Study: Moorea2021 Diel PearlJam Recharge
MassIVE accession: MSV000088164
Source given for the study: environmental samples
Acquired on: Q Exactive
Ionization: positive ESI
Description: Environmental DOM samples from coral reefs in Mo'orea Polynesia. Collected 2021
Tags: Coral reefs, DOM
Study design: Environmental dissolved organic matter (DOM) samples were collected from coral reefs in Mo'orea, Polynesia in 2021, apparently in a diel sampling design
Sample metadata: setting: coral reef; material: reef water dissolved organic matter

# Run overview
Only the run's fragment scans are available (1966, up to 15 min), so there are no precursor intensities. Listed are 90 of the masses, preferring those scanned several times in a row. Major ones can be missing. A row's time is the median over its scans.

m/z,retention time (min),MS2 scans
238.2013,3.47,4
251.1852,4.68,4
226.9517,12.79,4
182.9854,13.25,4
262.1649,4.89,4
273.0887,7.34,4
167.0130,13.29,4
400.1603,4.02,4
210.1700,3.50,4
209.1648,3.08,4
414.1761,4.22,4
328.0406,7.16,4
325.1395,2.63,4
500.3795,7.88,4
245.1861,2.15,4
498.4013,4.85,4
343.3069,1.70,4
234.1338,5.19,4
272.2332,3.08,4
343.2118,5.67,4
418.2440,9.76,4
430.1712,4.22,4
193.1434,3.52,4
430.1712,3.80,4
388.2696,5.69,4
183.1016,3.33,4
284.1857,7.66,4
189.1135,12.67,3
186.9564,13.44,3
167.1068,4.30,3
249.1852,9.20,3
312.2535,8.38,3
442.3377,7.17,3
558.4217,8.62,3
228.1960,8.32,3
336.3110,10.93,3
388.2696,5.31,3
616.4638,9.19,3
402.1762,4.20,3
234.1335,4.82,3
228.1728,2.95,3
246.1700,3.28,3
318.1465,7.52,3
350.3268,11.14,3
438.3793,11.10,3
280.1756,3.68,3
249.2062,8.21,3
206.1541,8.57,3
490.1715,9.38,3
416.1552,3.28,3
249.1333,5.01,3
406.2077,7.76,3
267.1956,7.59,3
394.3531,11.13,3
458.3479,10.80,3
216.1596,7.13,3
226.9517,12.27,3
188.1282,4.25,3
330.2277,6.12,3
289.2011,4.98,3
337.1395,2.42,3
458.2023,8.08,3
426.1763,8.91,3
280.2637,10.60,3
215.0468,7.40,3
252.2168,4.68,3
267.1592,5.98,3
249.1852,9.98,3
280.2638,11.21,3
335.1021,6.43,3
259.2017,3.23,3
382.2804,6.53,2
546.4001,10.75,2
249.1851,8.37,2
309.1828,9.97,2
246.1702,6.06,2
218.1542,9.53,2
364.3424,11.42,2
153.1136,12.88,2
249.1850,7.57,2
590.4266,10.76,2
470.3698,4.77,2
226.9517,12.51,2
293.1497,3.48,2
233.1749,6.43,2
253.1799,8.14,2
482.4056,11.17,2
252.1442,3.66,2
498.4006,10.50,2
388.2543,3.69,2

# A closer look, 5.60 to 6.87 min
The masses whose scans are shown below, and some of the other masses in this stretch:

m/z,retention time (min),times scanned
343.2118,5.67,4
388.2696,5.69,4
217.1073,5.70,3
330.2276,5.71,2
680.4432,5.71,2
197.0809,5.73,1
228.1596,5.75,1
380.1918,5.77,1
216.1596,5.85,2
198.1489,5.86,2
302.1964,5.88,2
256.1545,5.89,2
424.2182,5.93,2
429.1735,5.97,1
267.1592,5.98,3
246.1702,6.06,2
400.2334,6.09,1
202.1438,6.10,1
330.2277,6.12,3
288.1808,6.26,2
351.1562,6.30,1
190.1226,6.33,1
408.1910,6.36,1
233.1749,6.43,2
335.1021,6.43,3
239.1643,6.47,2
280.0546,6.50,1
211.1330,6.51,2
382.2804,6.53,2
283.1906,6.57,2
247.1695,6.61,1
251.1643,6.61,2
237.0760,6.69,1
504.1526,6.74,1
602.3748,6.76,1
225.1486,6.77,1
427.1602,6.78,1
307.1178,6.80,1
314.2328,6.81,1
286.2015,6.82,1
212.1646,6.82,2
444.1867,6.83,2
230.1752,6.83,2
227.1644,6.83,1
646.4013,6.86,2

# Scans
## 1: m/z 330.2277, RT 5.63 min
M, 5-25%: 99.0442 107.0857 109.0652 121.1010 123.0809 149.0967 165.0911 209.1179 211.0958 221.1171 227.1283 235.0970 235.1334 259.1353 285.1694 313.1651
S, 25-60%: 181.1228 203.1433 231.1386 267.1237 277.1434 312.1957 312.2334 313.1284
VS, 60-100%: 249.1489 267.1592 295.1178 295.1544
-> Likely formula C17H28O5 ([M+NH4]+, ion C17H32NO5+). (p = 0.76).
Annotated peaks: 99.0442: C5H7O2+ | 107.0857: C8H11+ | 109.0652: C7H9O+ | 121.1010: C9H13+ | 123.0809: C8H11O+ | 149.0967: C10H13O+ | 165.0911: C10H13O2+ | 181.1228: C11H17O2+ loss of C6H15NO3 | 203.1433: C14H19O+ | 227.1283: C12H19O4+ loss of C5H13NO | 231.1386: C15H19O2+ | 235.1334: C14H19O3+ | 249.1489: C15H21O3+ | 267.1592: C15H23O4+ | 285.1694: C15H25O5+ loss of C2H7N

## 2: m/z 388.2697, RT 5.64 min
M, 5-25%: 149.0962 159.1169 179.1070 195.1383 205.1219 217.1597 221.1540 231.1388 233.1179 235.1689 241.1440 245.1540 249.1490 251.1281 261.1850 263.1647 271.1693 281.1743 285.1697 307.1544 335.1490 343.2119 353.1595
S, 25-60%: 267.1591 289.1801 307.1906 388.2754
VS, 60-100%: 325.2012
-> Ion formula probably C20H38NO6+. (p = 0.52).
Annotated peaks: 149.0962: C10H13O+ | 159.1169: C12H15+ | 179.1070: C11H15O2+ | 195.1383: C12H19O2+ loss of C8H19NO4 | 205.1219: C13H17O2+ | 241.1440: C13H21O4+ loss of C7H17NO2 | 261.1850: C17H25O2+ | 271.1693: C18H23O2+ | 285.1697: C15H25O5+ loss of C5H13NO | 289.1801: C18H25O3+ | 307.1906: C18H27O4+ | 325.2012: C18H29O5+ | 343.2119: C18H31O6+ loss of C2H7N

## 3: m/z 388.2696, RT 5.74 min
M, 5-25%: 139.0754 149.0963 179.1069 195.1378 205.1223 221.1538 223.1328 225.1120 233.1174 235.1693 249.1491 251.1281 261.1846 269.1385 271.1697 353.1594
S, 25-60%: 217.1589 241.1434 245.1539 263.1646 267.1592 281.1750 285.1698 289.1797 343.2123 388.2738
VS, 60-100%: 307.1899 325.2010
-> Ion formula probably C20H38NO6+. (p = 0.52).
Annotated peaks: 139.0754: C8H11O2+ | 149.0963: C10H13O+ | 179.1069: C11H15O2+ | 195.1378: C12H19O2+ loss of C8H19NO4 | 205.1223: C13H17O2+ | 241.1434: C13H21O4+ loss of C7H17NO2 | 261.1846: C17H25O2+ | 271.1697: C18H23O2+ | 285.1698: C15H25O5+ loss of C5H13NO | 289.1797: C18H25O3+ | 307.1899: C18H27O4+ | 325.2010: C18H29O5+ | 343.2123: C18H31O6+ loss of C2H7N | 388.2738: C20H38NO6+ (precursor)

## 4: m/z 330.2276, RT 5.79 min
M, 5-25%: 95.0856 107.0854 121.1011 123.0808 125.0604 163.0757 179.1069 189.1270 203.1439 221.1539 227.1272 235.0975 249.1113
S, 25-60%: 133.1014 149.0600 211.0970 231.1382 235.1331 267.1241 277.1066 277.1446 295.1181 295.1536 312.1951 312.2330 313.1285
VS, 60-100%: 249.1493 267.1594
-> Likely formula C17H28O5 ([M+NH4]+, ion C17H32NO5+). (p = 0.75).
Annotated peaks: 95.0856: C7H11+ | 107.0854: C8H11+ | 121.1011: C9H13+ | 123.0808: C8H11O+ | 125.0604: C7H9O2+ | 133.1014: C10H13+ | 149.0600: C9H9O2+ | 163.0757: C10H11O2+ | 179.1069: C11H15O2+ | 203.1439: C14H19O+ | 221.1539: C14H21O2+ | 227.1272: C12H19O4+ loss of C5H13NO | 231.1382: C15H19O2+ | 235.1331: C14H19O3+ | 249.1493: C15H21O3+ | 267.1594: C15H23O4+

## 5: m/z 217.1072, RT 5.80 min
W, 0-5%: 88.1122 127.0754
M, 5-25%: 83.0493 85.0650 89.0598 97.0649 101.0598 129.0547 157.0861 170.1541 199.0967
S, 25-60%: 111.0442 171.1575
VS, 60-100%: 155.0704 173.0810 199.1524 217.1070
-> [M+H]+ of C10H16O5; a weak lead is Lactone G (AA-DEG), O=C1CCCCC(=O)OCCOCCO1 or something close to it. (p = 0.59).
Annotated peaks: 83.0493: C5H7O+ loss of C5H10O4 | 85.0650: C5H9O+ loss of C5H8O4 | 89.0598: C4H9O2+ loss of C6H8O3 | 97.0649: C6H9O+ loss of C4H8O4 | 101.0598: C5H9O2+ loss of C5H8O3 | 111.0442: C6H7O2+ loss of C4H10O3 | 127.0754: C7H11O2+ loss of C3H6O3 | 129.0547: C6H9O3+ loss of C4H8O2 | 155.0704: C8H11O3+ loss of C2H6O2 | 157.0861: C8H13O3+ loss of C2H4O2 | 173.0810: C8H13O4+ loss of C2H4O | 199.0967: C10H15O4+ loss of H2O | 217.1070: C10H17O5+ (precursor)
Structure candidates for C10H16O5 [M+H]+, most likely first: 0.41 Lactone G (AA-DEG), O=C1CCCCC(=O)OCCOCCO1 | 0.59 not listed

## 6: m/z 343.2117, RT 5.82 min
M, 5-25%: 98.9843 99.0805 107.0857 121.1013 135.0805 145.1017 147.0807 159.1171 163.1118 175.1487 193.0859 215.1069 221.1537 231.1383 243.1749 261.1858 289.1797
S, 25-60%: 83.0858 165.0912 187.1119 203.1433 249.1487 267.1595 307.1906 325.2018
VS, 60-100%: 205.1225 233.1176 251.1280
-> Ion formula probably C18H31O6+. (p = 0.81).
Annotated peaks: 83.0858: C6H11+ | 99.0805: C6H11O+ | 107.0857: C8H11+ | 121.1013: C9H13+ | 135.0805: C9H11O+ | 145.1017: C11H13+ | 147.0807: C10H11O+ | 159.1171: C12H15+ | 163.1118: C11H15O+ loss of C7H16O5 | 165.0912: C10H13O2+ loss of C8H18O4 | 175.1487: C13H19+ loss of C5H12O6 | 187.1119: C13H15O+ | 221.1537: C14H21O2+ loss of C4H10O4 | 231.1383: C15H19O2+ | 243.1749: C17H23O+ | 249.1487: C15H21O3+ | 261.1858: C17H25O2+ | 267.1595: C15H23O4+ loss of C3H8O2 | 289.1797: C18H25O3+ loss of 3 H2O | 307.1906: C18H27O4+ loss of 2 H2O | 325.2018: C18H29O5+ loss of H2O

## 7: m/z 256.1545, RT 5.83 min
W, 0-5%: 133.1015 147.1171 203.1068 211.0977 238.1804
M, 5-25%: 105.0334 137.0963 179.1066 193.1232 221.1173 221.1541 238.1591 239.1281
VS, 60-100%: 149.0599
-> Likely formula C13H18O4 ([M+NH4]+, ion C13H22NO4+).

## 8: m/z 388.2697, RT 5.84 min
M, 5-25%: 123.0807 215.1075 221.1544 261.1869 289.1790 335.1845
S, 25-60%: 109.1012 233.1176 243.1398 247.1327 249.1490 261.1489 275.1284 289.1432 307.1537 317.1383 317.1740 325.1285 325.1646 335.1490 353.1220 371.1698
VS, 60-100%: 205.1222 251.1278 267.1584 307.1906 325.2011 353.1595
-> Likely formula C20H34O6 ([M+NH4]+, ion C20H38NO6+). Some main peaks are unassigned, so the spectrum may be mixed.

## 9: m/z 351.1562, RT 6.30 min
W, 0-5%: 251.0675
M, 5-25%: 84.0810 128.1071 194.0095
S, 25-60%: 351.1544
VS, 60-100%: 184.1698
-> Likely formula C18H26N2OS2 ([M+H]+, ion C18H27N2OS2+). (p = 0.92). Likely class: Benzothiazoles.
Annotated peaks: 84.0810: C5H10N+ | 128.1071: C7H14NO+ | 184.1698: C11H22NO+ loss of C7H5NS2 | 194.0095: C9H8NS2+ loss of C9H19NO | 251.0675: C12H15N2S2+ loss of C6H12O | 351.1544: C18H27N2OS2+ (precursor)
Structure candidates for C18H26N2OS2 [M+H]+, most likely first: 0.21 CC1(C)CC(O)CC(C)(C)N1CCSc1nc2ccccc2s1 (in silico) | 0.79 not listed

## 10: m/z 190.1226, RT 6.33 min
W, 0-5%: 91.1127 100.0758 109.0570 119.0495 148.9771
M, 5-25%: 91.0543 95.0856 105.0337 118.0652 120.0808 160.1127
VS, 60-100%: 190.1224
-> Ion formula probably C12H16NO+. (p = 0.86).
Annotated peaks: 91.0543: C7H7+ loss of C5H9NO | 95.0856: C7H11+ loss of C5H5NO | 100.0758: C5H10NO+ loss of C7H6 | 105.0337: C7H5O+ loss of C5H11N | 118.0652: C8H8N+ loss of C4H8O | 119.0495: C8H7O+ loss of C4H9N | 120.0808: C8H10N+ loss of C4H6O | 160.1127: C11H14N+ loss of CH2O | 190.1224: C12H16NO+ (precursor)

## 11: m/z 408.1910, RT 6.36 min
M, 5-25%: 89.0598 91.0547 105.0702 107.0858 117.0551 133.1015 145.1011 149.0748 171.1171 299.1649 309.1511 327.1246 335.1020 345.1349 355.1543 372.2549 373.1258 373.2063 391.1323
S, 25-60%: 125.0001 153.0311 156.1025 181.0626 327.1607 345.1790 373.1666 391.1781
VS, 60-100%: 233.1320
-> Fragments with one fitting formula: 171.1171 C13H15+, 156.1025 C8H14NO2+, 145.1011 C11H13+, 133.1015 C10H13+, 117.0551 C5H9O3+, 107.0858 C8H11+, 105.0702 C8H9+, 91.0547 C7H7+, 89.0598 C4H9O2+. Often a marker: 91.0547 (benzyl or tropylium), 89.0598 (polyethylene glycol unit); isomers are possible.

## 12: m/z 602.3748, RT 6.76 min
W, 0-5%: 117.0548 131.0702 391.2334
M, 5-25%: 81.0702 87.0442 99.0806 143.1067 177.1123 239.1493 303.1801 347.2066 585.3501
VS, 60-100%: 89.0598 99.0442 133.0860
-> Likely formula C27H52O13 ([M+NH4]+, ion C27H56NO13+). (p = 1.00).
Annotated peaks: 81.0702: C6H9+ | 87.0442: C4H7O2+ | 89.0598: C4H9O2+ | 99.0442: C5H7O2+ | 99.0806: C6H11O+ | 117.0548: C5H9O3+ | 131.0702: C6H11O3+ | 133.0860: C6H13O3+ | 143.1067: C8H15O2+ | 177.1123: C8H17O4+ | 239.1493: C10H23O6+ | 303.1801: C15H27O6+ | 585.3501: C27H53O13+ loss of NH3

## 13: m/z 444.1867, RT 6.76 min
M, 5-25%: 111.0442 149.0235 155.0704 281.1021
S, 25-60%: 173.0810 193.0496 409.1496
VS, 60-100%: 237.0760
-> Likely formula C20H26O10 ([M+NH4]+, ion C20H30NO10+). (p = 0.93).
Annotated peaks: 111.0442: C6H7O2+ | 149.0235: C8H5O3+ | 155.0704: C8H11O3+ | 173.0810: C8H13O4+ | 193.0496: C10H9O4+ | 237.0760: C12H13O5+ | 281.1021: C14H17O6+ loss of C6H13NO4 | 409.1496: C20H25O9+ loss of H2O + NH3

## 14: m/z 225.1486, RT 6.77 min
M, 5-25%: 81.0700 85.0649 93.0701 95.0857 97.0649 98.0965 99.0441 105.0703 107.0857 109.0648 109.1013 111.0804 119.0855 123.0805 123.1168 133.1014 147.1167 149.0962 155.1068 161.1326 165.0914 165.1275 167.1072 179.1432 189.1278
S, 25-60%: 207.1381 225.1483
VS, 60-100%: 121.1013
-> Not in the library, but it fragments like 7-methylidene-10-oxo-4-propan-2-ylundec-5-enoic acid (C=C(C=CC(CCC(=O)O)C(C)C)CCC(C)=O) offset by -28.0313 = -C2H4. 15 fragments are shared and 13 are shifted. That gives C13H20O3 ([M+H]+). The scaffold is a hypothesis.
Annotated peaks: 81.0700: C6H9+ loss of C7H12O3 | 85.0649: C5H9O+ loss of C8H12O2 | 93.0701: C7H9+ loss of C6H12O3 | 95.0857: C7H11+ loss of C6H10O3 | 97.0649: C6H9O+ loss of C7H12O2 | 99.0441: C5H7O2+ loss of C8H14O | 105.0703: C8H9+ loss of C5H12O3 | 107.0857: C8H11+ loss of C5H10O3 | 109.0648: C7H9O+ loss of C6H12O2 | 109.1013: C8H13+ loss of C5H8O3 | 111.0804: C7H11O+ loss of C6H10O2 | 119.0855: C9H11+ loss of C4H10O3 | 121.1013: C9H13+ loss of C4H8O3 | 123.0805: C8H11O+ loss of C5H10O2 | 133.1014: C10H13+ loss of C3H8O3 | 147.1167: C11H15+ loss of C2H6O3 | 149.0962: C10H13O+ loss of C3H8O2 | 161.1326: C12H17+ loss of CH2O2 + H2O | 165.0914: C10H13O2+ loss of C3H8O | 165.1275: C11H17O+ loss of C2H4O2 | 167.1072: C10H15O2+ loss of C3H6O | 189.1278: C13H17O+ loss of 2 H2O | 207.1381: C13H19O2+ loss of H2O | 225.1483: C13H21O3+ (precursor)

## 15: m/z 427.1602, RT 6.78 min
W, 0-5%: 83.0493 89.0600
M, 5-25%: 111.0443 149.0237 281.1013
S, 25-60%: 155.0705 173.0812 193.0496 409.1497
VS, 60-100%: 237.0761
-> Appears at about the same time as scan 13, and the two masses fit one molecule, C20H26O10, as [M+NH4]+ there and [M+H]+ here. So this ion is probably C20H27O10+.
Annotated peaks: 83.0493: C5H7O+ | 89.0600: C4H9O2+ | 111.0443: C6H7O2+ | 149.0237: C8H5O3+ | 155.0705: C8H11O3+ | 173.0812: C8H13O4+ | 193.0496: C10H9O4+ | 237.0761: C12H13O5+ loss of C8H14O5 | 281.1013: C14H17O6+ loss of C6H10O4 | 409.1497: C20H25O9+ loss of H2O

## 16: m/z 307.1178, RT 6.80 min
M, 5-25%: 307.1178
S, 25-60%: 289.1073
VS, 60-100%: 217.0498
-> Likely formula C16H18O6 ([M+H]+, ion C16H19O6+). (p = 0.94).
Annotated peaks: 217.0498: C12H9O4+ loss of C4H10O2 | 289.1073: C16H17O5+ loss of H2O | 307.1178: C16H19O6+ (precursor)

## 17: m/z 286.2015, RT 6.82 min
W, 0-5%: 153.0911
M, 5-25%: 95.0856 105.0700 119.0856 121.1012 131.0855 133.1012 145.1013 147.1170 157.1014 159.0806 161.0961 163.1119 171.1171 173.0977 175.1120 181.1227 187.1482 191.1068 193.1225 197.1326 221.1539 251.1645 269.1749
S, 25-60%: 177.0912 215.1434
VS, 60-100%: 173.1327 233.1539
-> Ion formula C15H28NO4+; adduct and structure open. (p = 1.00).
Annotated peaks: 95.0856: C7H11+ loss of C8H17NO4 | 105.0700: C8H9+ | 119.0856: C9H11+ | 121.1012: C9H13+ loss of C6H15NO4 | 131.0855: C10H11+ | 133.1012: C10H13+ | 145.1013: C11H13+ | 147.1170: C11H15+ | 153.0911: C9H13O2+ loss of C6H15NO2 | 157.1014: C12H13+ | 171.1171: C13H15+ | 173.1327: C13H17+ | 175.1120: C12H15O+ | 181.1227: C11H17O2+ loss of C4H11NO2 | 187.1482: C14H19+ | 191.1068: C12H15O2+ | 193.1225: C12H17O2+ | 197.1326: C15H17+ | 215.1434: C15H19O+ | 221.1539: C14H21O2+ | 233.1539: C15H21O2+ loss of 2 H2O + NH3 | 251.1645: C15H23O3+ loss of H2O + NH3 | 269.1749: C15H25O4+ loss of NH3

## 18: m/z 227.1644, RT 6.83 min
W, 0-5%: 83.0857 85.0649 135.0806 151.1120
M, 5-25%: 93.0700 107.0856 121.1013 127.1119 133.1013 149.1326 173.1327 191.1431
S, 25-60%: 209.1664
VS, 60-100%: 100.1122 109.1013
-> Likely formula C13H22O3 ([M+H]+, ion C13H23O3+). (p = 0.91).
Annotated peaks: 83.0857: C6H11+ loss of C7H12O3 | 85.0649: C5H9O+ loss of C8H14O2 | 93.0700: C7H9+ loss of C6H14O3 | 107.0856: C8H11+ loss of C5H12O3 | 109.1013: C8H13+ loss of C5H10O3 | 121.1013: C9H13+ loss of C4H10O3 | 127.1119: C8H15O+ loss of C5H8O2 | 133.1013: C10H13+ | 149.1326: C11H17+ loss of C2H6O3 | 151.1120: C10H15O+ loss of C3H8O2 | 173.1327: C13H17+ loss of 3 H2O | 191.1431: C13H19O+ loss of 2 H2O

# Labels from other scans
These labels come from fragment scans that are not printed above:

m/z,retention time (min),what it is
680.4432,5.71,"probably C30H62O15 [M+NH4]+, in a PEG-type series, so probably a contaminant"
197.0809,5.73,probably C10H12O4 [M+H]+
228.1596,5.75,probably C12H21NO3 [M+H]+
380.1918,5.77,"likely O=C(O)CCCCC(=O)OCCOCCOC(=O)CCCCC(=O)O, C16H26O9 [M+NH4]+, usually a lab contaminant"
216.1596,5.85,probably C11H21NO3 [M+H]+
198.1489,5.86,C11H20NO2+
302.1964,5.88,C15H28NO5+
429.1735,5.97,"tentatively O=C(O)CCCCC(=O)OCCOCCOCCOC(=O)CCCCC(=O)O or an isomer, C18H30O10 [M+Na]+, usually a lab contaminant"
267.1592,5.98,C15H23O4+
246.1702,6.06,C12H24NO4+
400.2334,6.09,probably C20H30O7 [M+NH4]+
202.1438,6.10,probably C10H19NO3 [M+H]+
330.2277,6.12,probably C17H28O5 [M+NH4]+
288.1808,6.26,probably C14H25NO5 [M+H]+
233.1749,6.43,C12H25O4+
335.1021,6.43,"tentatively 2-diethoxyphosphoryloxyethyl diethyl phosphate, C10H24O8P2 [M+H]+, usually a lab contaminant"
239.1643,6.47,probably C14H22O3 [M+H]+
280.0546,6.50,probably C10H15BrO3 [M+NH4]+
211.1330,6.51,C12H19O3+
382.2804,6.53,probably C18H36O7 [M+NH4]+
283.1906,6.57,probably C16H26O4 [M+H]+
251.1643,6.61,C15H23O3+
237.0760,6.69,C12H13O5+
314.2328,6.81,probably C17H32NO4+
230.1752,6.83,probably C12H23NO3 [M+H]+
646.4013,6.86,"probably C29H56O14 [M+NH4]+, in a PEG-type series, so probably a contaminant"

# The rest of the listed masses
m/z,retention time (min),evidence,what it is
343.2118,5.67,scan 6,tentatively C18H31O6+
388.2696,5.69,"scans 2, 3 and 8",probably C20H34O6 [M+NH4]+ (the spectrum may be mixed)
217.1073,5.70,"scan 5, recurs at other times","tentatively Lactone G (AA-DEG) or an isomer, C10H16O5 [M+H]+, usually a lab contaminant (perhaps background, or a peak's tail)"
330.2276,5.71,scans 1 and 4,probably C17H28O5 [M+NH4]+
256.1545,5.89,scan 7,probably C13H18O4 [M+NH4]+
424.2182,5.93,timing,"probably [M+NH4]+ of the molecule that gives 429.1735 (tentatively O=C(O)CCCCC(=O)OCCOCCOCCOC(=O)CCCCC(=O)O or an isomer), usually a lab contaminant"
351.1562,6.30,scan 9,probably C18H26N2OS2 [M+H]+
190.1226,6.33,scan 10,tentatively C12H16NO+
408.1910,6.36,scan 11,not assigned
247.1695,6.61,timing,probably [M+H-2H2O]+ of the molecule that gives 283.1906 (C16H26O4)
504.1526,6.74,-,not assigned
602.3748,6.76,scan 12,"probably C27H52O13 [M+NH4]+, in a PEG-type series, so probably a contaminant"
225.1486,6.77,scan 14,probably C13H20O3 [M+H]+
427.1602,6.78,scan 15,probably C20H26O10 [M+H]+
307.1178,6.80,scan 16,probably C16H18O6 [M+H]+
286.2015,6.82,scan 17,C15H28NO4+
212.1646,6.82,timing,probably [M+H-H2O]+ of the molecule that gives 230.1752 (C12H23NO3)
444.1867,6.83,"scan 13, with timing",probably [M+NH4]+ of the molecule that gives 427.1602 (C20H26O10)
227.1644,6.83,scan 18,probably C13H22O3 [M+H]+

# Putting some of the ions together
- At 5.97 min, 2 masses probably come from one molecule, tentatively O=C(O)CCCCC(=O)OCCOCCOCCOC(=O)CCCCC(=O)O or an isomer (C18H30O10), usually a lab contaminant: 429.1735 [M+Na]+ and 424.2182 [M+NH4]+.
- At 6.57 min, 2 masses probably come from one molecule, C16H26O4: 283.1906 [M+H]+ and 247.1695 [M+H-2H2O]+.
- At 6.78 min, 2 masses probably come from one molecule, C20H26O10: 427.1602 [M+H]+ and 444.1867 [M+NH4]+.
- At 6.83 min, 2 masses probably come from one molecule, C12H23NO3: 230.1752 [M+H]+ and 212.1646 [M+H-H2O]+.